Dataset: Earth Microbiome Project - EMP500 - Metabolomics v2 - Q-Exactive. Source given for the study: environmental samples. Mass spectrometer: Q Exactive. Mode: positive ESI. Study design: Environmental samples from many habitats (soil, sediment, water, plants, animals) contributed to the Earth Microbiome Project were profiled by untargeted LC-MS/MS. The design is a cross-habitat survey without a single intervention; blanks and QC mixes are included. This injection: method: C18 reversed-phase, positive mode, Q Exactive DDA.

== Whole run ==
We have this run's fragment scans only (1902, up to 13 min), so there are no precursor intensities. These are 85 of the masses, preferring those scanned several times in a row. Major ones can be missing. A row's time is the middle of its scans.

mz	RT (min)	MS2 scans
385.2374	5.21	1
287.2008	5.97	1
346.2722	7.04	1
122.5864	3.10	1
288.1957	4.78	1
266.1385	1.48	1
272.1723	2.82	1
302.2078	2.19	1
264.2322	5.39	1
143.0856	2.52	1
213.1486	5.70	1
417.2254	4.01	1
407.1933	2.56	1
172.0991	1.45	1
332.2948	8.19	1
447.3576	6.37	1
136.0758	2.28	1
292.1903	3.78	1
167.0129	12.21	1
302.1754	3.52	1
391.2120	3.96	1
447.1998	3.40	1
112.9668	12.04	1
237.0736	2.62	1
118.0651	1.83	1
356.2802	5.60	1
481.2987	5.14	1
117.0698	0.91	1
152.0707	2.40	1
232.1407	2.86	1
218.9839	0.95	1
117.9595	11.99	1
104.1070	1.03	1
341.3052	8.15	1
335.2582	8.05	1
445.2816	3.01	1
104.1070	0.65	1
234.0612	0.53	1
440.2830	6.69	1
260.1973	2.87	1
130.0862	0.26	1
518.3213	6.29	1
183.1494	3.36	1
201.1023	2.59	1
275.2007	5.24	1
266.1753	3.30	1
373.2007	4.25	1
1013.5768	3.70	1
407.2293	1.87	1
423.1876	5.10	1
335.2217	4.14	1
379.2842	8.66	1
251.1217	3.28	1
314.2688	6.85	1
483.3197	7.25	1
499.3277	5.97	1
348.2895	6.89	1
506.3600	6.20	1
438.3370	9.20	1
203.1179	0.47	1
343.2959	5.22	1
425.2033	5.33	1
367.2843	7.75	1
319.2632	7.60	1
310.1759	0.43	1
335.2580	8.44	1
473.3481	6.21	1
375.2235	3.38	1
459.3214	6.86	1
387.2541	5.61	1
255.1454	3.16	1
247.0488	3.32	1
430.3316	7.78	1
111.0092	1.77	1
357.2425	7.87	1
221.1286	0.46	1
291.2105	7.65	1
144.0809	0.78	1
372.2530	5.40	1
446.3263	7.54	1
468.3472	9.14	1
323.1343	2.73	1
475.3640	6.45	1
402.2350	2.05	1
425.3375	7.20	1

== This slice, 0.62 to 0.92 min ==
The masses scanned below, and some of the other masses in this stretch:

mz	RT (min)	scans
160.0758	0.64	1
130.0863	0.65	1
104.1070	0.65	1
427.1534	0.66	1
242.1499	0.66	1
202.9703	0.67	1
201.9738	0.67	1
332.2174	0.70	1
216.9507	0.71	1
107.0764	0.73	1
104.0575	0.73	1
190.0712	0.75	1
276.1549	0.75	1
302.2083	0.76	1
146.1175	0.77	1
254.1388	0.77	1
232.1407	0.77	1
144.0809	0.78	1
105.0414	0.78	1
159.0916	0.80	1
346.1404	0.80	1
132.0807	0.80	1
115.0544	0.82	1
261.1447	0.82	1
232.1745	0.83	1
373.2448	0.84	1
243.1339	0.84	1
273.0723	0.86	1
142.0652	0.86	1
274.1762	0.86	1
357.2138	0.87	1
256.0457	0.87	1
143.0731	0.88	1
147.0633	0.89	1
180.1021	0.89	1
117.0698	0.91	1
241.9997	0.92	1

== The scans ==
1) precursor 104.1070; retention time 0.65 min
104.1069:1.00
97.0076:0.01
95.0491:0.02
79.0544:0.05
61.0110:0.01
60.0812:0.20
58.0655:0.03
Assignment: Likely Choline, C[N+](C)(C)CCO (C5H14NO, [M]+).
Peak assignments:
104.1069 precursor
60.0812 C3H10N+ protonated trimethylamine
58.0655 C3H8N+ dimethyliminium
Possible structures for C5H14NO [M]+ (probability):
Choline, C[N+](C)(C)CCO 76%
not listed 24%

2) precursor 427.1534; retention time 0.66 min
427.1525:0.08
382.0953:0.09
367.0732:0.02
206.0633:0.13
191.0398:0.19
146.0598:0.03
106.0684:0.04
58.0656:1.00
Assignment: Ion formula probably C19H27N2O7S+.
Peak assignments:
427.1525 precursor
382.0953 C17H20NO7S+ (loss of C2H7N)
206.0633 C11H12NOS+
191.0398 C10H9NOS+•
58.0656 C3H8N+

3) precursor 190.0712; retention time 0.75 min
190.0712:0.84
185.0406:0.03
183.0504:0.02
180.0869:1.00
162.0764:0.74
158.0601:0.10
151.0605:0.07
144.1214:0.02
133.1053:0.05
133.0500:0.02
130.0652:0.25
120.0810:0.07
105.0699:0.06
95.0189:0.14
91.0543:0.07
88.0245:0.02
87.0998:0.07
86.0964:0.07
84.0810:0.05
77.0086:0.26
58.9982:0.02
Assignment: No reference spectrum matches. No confident formula. Precursor loses CO to 162.0764. Small ions: 162.0764 C6H12NO4+, 120.0810 C8H10N+, 86.0964 C5H12N+, 84.0810 C5H10N+.

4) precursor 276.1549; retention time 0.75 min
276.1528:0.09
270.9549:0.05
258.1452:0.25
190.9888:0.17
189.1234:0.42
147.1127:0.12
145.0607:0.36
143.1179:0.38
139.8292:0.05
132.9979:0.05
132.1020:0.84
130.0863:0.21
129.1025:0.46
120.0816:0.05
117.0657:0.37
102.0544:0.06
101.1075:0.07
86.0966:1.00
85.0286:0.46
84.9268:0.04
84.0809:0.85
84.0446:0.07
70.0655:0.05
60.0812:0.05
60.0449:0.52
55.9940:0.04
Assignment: Ion C11H22N3O5+, likely [M+H]+ of C11H21N3O5; structure open.
Peak assignments:
276.1528 precursor
258.1452 C11H20N3O4+ (loss of H2O)
189.1234 C8H17N2O3+ (loss of C3H5NO2)
147.1127 C6H15N2O2+
145.0607 C5H9N2O3+
143.1179 C7H15N2O+
132.1020 C6H14NO2+
130.0863 C6H12NO2+
129.1025 C6H13N2O+
120.0816 C8H10N+
117.0657 C4H9N2O2+
102.0544 C4H8NO2+
101.1075 C5H13N2+
86.0966 C5H12N+
85.0286 C4H5O2+
84.0809 C5H10N+
84.0446 C4H6NO+
70.0655 C4H8N+
60.0812 C3H10N+
60.0449 C2H6NO+
Possible structures for C11H21N3O5 [M+H]+ (probability):
Ser-Gly-Leu, CC(C)CC(NC(=O)CNC(=O)C(N)CO)C(=O)O 45%
Ser-Gly-Ile, CCC(C)C(NC(=O)CNC(=O)C(N)CO)C(=O)O 5%
not listed 50%

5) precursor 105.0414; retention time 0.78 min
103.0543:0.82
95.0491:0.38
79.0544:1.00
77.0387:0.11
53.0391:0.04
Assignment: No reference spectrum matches. No confident formula.

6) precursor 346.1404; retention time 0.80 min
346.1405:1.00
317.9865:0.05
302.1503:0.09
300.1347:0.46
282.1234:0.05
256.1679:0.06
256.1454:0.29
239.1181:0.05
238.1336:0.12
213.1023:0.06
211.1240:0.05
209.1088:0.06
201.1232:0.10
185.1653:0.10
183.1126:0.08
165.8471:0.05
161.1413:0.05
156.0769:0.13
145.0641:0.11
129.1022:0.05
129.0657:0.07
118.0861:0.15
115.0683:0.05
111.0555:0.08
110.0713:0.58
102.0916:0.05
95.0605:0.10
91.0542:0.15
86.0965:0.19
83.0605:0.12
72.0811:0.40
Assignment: Ion C17H20N3O5+, likely [M+H]+ of C17H19N3O5; structure open.
Peak assignments:
346.1405 precursor
302.1503 C16H20N3O3+ (loss of CO2)
300.1347 C16H18N3O3+ (loss of CH2O2)
282.1234 C16H16N3O2+ (loss of CH2O2 + H2O)
256.1454 C15H18N3O+ (loss of C2H2O4)
239.1181 C15H15N2O+
238.1336 C15H16N3+
213.1023 C13H13N2O+
211.1240 C14H15N2+
183.1126 C9H15N2O2+
156.0769 C6H10N3O2+
145.0641 C10H9O+
129.1022 C6H13N2O+
129.0657 C5H9N2O2+
118.0861 C5H12NO2+
111.0555 C5H7N2O+
110.0713 C5H8N3+
102.0916 C5H12NO+
95.0605 C5H7N2+
91.0542 C7H7+
86.0965 C5H12N+
83.0605 C4H7N2+
72.0811 C4H10N+

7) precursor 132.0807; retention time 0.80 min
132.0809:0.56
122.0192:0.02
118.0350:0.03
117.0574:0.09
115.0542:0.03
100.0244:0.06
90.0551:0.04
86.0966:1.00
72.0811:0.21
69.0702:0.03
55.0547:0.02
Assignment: Ion formula C9H10N+; adduct and structure open. Some main peaks are unassigned, so the spectrum may be mixed.

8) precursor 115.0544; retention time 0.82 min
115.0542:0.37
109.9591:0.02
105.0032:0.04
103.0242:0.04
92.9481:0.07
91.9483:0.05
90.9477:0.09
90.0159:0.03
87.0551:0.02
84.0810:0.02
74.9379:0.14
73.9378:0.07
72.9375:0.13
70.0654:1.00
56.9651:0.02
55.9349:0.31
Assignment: Likely inorganic or metal-containing ion. A better scan would help confirm this.

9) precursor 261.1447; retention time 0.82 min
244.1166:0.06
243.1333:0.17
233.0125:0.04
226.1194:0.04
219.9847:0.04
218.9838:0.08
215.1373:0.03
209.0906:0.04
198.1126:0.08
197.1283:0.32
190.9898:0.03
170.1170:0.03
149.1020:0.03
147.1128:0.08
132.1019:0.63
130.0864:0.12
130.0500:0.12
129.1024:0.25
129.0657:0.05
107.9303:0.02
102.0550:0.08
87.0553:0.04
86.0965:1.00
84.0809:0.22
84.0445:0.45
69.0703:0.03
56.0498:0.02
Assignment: Ion C11H21N2O5+, likely [M+H]+ of C11H20N2O5; structure open. Class: Carboxylic acids and derivatives.
Peak assignments:
243.1333 C11H19N2O4+ (loss of H2O)
198.1126 C10H16NO3+ (loss of CH5NO2)
197.1283 C10H17N2O2+ (loss of CH2O2 + H2O)
147.1128 C6H15N2O2+
132.1019 C6H14NO2+
130.0864 C6H12NO2+
130.0500 C5H8NO3+
129.1024 C6H13N2O+
129.0657 C5H9N2O2+
102.0550 C4H8NO2+
86.0965 C5H12N+
84.0809 C5H10N+
84.0445 C4H6NO+
Possible structures for C11H20N2O5 [M+H]+ (probability):
Glu-Leu, CC(C)CC(NC(=O)C(N)CCC(=O)O)C(=O)O 19%
glutamylisoleucine, CCC(C)C(NC(=O)C(N)CCC(=O)O)C(=O)O 10%
not listed 71%

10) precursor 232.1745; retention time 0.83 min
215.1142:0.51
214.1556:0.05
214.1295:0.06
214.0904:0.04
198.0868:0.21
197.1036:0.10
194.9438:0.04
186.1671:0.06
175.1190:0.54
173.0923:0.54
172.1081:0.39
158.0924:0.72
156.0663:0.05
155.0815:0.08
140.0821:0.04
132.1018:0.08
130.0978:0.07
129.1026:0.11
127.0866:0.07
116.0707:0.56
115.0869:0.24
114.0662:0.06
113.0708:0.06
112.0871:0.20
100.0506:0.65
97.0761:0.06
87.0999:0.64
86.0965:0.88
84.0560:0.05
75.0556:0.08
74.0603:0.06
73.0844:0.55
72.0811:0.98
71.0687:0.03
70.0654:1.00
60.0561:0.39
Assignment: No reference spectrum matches. No confident formula. Small ions: 86.0965 C5H12N+, 74.0603 C3H8NO+, 72.0811 C4H10N+, 70.0654 C4H8N+.

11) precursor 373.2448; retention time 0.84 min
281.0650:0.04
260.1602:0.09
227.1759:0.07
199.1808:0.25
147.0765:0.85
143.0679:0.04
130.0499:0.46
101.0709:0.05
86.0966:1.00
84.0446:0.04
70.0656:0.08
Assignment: Ion C17H33N4O5+, likely [M+H]+ of C17H32N4O5; structure open. Class: Polypeptides.
Peak assignments:
260.1602 C11H22N3O4+
227.1759 C12H23N2O2+
199.1808 C11H23N2O+
147.0765 C5H11N2O3+
130.0499 C5H8NO3+
101.0709 C4H9N2O+
86.0966 C5H12N+
70.0656 C4H8N+
Possible structures for C17H32N4O5 [M+H]+ (probability):
Leu-Leu-Gln, CC(C)CC(N)C(=O)NC(CC(C)C)C(=O)NC(CCC(N)=O)C(=O)O 12%
Ile-Ile-Gln, CCC(C)C(N)C(=O)NC(C(=O)NC(CCC(N)=O)C(=O)O)C(C)CC 9%
Leu-Ile-Gln, CCC(C)C(NC(=O)C(N)CC(C)C)C(=O)NC(CCC(N)=O)C(=O)O 8%
Ile-Leu-Gln, CCC(C)C(N)C(=O)NC(CC(C)C)C(=O)NC(CCC(N)=O)C(=O)O 7%
not listed 64%

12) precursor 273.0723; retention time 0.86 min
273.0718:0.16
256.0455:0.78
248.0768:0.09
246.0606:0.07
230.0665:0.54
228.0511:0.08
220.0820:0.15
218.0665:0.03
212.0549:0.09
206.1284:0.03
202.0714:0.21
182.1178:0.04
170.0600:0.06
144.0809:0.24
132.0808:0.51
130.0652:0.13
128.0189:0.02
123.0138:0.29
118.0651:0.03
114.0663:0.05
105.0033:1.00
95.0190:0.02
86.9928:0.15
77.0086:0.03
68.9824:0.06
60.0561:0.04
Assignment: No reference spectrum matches. No confident formula. Precursor loses NH3 to 256.0455, HNCO to 230.0665. Small ions: 114.0663 C4H8N3O+.

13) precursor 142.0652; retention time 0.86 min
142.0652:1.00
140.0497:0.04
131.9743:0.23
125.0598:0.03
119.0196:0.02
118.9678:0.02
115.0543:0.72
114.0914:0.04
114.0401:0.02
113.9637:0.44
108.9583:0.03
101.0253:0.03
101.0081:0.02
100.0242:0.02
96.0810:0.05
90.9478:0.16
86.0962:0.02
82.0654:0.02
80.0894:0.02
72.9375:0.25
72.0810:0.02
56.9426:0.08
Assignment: Ion formula C10H8N+; adduct and structure open. A better scan would help confirm this.

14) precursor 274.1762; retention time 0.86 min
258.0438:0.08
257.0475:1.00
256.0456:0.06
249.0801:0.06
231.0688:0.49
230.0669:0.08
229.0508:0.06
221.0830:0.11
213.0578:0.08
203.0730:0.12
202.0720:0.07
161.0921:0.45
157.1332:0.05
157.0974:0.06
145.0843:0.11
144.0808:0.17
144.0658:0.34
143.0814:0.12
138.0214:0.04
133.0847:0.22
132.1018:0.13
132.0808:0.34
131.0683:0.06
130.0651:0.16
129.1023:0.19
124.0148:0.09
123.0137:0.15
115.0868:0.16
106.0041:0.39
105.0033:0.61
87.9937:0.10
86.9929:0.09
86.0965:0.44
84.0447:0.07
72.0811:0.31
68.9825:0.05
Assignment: Ion C12H24N3O4+, likely [M+H]+ of C12H23N3O4; structure open. A better scan would help confirm this.
Peak assignments:
161.0921 C6H13N2O3+
157.1332 C8H17N2O+
157.0974 C7H13N2O2+
144.0808 C10H10N+
144.0658 C6H10NO3+
143.0814 C6H11N2O2+
132.1018 C6H14NO2+
132.0808 C9H10N+
130.0651 C9H8N+
129.1023 C6H13N2O+
124.0148 C4H2N3O2+
115.0868 C5H11N2O+
106.0041 C4N3O+
86.0965 C5H12N+
84.0447 C4H6NO+
72.0811 C4H10N+

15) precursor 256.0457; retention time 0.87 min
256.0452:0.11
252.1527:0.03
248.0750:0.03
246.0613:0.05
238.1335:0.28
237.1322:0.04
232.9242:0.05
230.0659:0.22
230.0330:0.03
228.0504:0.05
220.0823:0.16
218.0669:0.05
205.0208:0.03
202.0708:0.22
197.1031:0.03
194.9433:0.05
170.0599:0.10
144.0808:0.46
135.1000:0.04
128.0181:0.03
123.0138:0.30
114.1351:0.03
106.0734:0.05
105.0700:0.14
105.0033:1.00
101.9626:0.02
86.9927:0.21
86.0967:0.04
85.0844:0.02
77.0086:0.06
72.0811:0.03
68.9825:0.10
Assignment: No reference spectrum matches. No confident formula.

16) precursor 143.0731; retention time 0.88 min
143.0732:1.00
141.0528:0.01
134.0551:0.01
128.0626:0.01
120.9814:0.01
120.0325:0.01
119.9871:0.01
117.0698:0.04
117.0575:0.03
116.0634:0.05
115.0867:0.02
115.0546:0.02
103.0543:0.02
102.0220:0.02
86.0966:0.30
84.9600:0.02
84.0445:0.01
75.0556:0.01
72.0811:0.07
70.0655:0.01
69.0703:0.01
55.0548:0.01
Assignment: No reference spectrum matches. No confident formula. Small ions: 115.0546 C9H7+, 103.0543 C8H7+.

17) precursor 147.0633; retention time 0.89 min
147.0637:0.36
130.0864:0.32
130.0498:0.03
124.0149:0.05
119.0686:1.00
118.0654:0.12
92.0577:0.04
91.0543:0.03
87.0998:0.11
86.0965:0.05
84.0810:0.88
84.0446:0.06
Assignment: Ion formula C9H8NO+; adduct and structure open. What was isolated is the M+1 isotope of that ion.

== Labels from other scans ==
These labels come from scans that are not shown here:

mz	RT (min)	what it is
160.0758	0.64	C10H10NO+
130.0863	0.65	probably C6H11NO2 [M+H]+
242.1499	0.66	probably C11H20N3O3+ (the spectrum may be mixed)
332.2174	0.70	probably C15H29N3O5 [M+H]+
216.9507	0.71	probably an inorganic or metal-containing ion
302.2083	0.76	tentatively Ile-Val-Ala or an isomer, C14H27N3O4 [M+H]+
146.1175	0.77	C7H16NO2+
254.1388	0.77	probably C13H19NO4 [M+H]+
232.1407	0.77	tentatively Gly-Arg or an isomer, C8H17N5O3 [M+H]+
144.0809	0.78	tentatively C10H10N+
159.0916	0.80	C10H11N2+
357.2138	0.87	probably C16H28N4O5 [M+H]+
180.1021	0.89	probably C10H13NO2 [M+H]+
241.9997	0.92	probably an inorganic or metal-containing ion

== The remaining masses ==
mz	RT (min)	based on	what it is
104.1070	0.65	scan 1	likely Choline, C5H14NO [M]+
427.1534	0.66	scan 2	tentatively C19H27N2O7S+
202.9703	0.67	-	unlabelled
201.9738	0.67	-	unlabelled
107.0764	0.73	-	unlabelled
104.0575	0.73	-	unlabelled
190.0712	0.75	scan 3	unlabelled
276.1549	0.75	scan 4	probably C11H21N3O5 [M+H]+
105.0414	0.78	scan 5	unlabelled
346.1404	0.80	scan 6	probably C17H19N3O5 [M+H]+
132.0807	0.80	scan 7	probably C9H10N+ (the spectrum may be mixed)
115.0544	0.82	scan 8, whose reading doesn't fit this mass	unlabelled
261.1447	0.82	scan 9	probably C11H20N2O5 [M+H]+
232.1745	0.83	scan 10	unlabelled
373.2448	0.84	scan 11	probably C17H32N4O5 [M+H]+
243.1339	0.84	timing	probably [M+H-H2O]+ of the molecule that gives 261.1447 (C11H20N2O5)
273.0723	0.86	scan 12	unlabelled
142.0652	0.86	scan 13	probably C10H8N+
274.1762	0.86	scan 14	probably C12H23N3O4 [M+H]+
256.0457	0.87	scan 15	unlabelled
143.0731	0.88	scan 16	unlabelled
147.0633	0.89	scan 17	perhaps an isotope peak of C9H8NO+
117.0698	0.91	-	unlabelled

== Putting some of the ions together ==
- At 0.82 min, 2 masses probably come from one molecule, C11H20N2O5: 261.1447 [M+H]+ and 243.1339 [M+H-H2O]+.